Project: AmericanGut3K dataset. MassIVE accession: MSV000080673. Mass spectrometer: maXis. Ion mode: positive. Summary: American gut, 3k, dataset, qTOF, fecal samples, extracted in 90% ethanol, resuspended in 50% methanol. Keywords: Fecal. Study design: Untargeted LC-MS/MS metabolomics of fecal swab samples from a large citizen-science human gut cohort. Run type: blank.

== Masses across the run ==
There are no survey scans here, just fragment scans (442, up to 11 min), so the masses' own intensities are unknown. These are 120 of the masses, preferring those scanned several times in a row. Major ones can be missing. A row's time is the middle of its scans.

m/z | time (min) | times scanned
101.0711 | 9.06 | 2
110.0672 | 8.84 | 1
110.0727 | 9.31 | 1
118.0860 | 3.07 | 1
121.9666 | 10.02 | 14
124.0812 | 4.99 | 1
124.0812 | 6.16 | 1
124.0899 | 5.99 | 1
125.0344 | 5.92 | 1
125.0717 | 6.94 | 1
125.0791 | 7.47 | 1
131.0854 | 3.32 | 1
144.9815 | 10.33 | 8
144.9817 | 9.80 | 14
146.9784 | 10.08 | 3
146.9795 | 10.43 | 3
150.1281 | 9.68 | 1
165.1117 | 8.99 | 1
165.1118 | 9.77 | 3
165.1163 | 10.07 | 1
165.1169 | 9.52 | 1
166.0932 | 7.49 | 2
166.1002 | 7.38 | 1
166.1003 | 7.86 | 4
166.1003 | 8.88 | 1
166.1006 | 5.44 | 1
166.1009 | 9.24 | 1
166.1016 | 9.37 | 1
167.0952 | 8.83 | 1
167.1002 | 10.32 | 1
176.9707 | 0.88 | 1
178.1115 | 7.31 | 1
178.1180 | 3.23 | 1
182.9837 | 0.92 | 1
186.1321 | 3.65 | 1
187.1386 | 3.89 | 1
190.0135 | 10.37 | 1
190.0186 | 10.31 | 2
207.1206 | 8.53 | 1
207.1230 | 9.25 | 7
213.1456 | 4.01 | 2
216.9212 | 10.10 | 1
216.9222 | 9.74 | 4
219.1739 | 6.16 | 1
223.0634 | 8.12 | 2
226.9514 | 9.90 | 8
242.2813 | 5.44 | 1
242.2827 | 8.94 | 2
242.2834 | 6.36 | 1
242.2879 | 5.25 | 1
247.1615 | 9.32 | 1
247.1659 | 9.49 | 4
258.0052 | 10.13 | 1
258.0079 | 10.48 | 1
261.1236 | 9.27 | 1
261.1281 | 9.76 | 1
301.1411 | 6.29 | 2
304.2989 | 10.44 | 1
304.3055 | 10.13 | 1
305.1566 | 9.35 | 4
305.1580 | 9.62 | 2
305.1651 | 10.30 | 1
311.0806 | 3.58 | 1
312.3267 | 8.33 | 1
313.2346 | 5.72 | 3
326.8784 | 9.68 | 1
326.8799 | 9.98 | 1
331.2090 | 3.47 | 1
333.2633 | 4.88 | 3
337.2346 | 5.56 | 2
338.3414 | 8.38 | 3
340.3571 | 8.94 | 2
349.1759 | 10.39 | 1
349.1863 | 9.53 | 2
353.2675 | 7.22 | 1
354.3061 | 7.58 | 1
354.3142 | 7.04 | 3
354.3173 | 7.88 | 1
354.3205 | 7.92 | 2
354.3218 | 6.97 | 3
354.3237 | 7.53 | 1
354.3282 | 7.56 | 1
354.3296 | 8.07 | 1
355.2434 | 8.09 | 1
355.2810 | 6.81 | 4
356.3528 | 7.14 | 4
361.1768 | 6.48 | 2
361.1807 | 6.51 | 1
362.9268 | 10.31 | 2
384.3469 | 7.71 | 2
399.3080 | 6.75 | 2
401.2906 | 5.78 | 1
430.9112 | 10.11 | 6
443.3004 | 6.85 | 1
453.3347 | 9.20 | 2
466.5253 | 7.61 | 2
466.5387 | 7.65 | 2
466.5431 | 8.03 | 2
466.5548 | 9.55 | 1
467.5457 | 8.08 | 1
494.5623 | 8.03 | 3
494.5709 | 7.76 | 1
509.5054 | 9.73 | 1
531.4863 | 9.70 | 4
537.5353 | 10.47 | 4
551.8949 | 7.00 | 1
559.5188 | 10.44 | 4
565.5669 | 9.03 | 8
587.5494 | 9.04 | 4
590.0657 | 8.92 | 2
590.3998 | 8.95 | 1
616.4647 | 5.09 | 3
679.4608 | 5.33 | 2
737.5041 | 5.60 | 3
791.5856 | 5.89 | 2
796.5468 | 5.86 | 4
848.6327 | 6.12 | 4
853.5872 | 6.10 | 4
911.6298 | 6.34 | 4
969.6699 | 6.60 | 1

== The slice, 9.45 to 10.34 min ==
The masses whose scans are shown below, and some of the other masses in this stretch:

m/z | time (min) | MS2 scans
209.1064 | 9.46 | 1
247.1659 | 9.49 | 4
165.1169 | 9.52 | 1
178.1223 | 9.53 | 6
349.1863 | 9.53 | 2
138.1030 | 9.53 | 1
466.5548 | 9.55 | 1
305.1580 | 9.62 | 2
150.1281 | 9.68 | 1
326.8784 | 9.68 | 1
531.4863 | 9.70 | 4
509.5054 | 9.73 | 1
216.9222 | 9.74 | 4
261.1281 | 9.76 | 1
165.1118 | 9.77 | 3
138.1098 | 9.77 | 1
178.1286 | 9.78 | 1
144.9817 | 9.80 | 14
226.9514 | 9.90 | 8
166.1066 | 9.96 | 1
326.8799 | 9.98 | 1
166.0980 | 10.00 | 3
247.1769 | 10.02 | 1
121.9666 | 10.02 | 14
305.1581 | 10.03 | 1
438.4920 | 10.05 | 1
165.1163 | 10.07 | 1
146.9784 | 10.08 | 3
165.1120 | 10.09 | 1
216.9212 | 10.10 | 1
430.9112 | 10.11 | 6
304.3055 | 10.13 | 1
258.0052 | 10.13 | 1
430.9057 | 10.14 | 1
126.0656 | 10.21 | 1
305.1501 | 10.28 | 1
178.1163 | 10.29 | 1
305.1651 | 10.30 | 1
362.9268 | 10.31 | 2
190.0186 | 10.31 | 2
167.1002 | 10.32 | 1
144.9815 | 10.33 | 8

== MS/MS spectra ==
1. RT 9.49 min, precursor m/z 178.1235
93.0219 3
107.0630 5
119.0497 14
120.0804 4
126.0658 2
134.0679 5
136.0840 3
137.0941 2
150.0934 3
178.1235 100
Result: Tentative composition C11H16NO+. A better scan would help confirm this.

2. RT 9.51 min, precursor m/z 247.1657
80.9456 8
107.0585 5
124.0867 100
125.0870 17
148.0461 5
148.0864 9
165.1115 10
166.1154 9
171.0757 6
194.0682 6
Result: Ion formula C12H19N6+; adduct and structure open. A better scan would help confirm this. Estimated probability 0.96.
Assigned peaks: 148.0864 C8H10N3+ (loss of C4H9N3) | 124.0867 C6H10N3+

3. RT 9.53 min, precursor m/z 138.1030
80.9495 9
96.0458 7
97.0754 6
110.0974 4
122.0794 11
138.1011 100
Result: Tentative composition C7H12N3+.

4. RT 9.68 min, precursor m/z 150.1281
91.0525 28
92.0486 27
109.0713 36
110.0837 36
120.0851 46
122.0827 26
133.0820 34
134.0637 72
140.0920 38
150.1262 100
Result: Tentative composition C10H16N+.

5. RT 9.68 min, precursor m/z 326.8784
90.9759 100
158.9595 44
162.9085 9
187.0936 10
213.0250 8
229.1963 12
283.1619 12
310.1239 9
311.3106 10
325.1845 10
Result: Likely salt cluster ion: C2H4O4Cl2F3Na3K+. A better scan would help confirm this. Estimated probability 0.86.

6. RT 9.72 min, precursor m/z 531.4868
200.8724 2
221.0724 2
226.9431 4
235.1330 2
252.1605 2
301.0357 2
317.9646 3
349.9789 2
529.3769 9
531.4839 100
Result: Tentative composition C32H64N2NaO2+. This ion alone may not settle the call.

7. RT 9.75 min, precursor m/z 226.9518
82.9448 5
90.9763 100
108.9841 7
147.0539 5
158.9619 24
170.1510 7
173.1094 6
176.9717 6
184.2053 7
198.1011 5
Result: Likely salt cluster ion. Estimated probability 0.97.

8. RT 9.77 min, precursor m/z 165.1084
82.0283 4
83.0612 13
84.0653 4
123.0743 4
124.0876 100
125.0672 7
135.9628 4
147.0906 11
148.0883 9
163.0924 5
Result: Unassigned.

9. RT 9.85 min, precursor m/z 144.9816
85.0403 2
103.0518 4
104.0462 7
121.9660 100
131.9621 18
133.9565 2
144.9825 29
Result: Likely inorganic or metal-containing ion. Estimated probability 0.80.

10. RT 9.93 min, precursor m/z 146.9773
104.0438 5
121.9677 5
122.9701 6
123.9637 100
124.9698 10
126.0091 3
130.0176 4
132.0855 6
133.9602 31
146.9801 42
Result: Likely inorganic or metal-containing ion. Estimated probability 0.80.

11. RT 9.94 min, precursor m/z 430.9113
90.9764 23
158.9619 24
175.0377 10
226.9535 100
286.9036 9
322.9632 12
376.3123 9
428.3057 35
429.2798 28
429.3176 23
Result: Likely salt cluster ion. A better scan would help confirm this. Estimated probability 0.56.

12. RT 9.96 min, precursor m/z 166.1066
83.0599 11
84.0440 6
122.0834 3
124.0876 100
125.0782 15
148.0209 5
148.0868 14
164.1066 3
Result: Small ions: 83.0599 C4H7N2+.

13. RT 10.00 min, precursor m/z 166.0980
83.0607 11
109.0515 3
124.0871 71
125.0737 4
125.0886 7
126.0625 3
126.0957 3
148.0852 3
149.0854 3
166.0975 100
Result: Likely formula C8H11N3O ([M+H]+, ion C8H12N3O+). A better scan would help confirm this. Estimated probability 0.72.
Assigned peaks: 166.0975 C8H12N3O+ (precursor) | 124.0871 C6H10N3+ (loss of C2H2O) | 83.0607 C4H7N2+ (loss of C4H5NO)

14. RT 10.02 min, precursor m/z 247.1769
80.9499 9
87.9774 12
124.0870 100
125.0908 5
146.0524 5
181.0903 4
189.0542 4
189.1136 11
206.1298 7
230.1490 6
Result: Formula candidates: C10H23N4O3+, score 0.31.

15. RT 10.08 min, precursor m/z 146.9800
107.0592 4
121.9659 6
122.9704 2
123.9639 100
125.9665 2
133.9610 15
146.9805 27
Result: Likely inorganic or metal-containing ion. Estimated probability 0.80.

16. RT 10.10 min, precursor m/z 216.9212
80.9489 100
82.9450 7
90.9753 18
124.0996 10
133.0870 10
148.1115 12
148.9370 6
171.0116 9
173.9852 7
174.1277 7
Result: No confident match or formula.

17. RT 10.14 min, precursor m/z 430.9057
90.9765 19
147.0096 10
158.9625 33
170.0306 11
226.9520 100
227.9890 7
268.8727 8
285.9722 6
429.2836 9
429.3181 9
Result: Likely inorganic or metal-containing ion. Estimated probability 0.80.

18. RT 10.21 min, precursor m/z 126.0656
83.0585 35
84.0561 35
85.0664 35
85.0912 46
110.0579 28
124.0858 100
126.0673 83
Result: Tentative composition C5H8N3O+. A better scan would help confirm this.

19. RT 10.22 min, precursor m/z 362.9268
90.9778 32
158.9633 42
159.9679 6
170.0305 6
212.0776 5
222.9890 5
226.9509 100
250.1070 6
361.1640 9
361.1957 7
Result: Likely salt cluster ion. Estimated probability 0.80.

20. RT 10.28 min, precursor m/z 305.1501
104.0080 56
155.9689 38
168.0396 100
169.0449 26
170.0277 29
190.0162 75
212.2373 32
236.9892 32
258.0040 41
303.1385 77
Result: No confident match or formula.

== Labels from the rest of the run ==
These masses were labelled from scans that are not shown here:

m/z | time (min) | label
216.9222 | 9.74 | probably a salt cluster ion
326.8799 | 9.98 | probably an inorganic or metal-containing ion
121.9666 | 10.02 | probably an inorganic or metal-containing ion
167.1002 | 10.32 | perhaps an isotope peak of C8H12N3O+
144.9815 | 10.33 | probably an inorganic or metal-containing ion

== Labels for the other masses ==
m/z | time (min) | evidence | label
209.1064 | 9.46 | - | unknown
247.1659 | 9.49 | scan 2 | probably C12H19N6+
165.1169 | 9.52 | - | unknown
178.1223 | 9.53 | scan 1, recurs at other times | tentatively C11H16NO+ (perhaps background, or a peak's tail)
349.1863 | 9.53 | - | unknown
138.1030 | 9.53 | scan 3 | tentatively C7H12N3+
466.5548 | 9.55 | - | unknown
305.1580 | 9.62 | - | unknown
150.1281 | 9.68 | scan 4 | tentatively C10H16N+
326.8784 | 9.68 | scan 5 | probably a salt cluster ion
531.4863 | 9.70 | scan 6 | tentatively C32H64N2NaO2+
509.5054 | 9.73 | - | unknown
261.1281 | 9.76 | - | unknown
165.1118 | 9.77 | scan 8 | unknown
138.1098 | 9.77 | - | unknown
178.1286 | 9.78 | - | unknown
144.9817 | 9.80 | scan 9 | probably an inorganic or metal-containing ion
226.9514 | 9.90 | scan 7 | probably a salt cluster ion
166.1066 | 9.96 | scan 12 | unknown
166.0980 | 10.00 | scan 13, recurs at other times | probably C8H11N3O [M+H]+ (perhaps background, or a peak's tail)
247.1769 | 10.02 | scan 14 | unknown
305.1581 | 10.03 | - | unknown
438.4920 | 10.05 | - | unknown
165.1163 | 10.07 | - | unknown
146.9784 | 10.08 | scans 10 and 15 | probably an inorganic or metal-containing ion
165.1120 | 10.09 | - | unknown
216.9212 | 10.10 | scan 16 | unknown
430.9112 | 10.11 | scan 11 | probably a salt cluster ion
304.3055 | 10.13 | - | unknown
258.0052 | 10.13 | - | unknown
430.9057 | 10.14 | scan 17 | probably an inorganic or metal-containing ion
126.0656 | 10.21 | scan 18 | tentatively C5H8N3O+
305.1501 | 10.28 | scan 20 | unknown
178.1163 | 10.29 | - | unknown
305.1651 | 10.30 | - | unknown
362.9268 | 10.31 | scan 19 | probably a salt cluster ion
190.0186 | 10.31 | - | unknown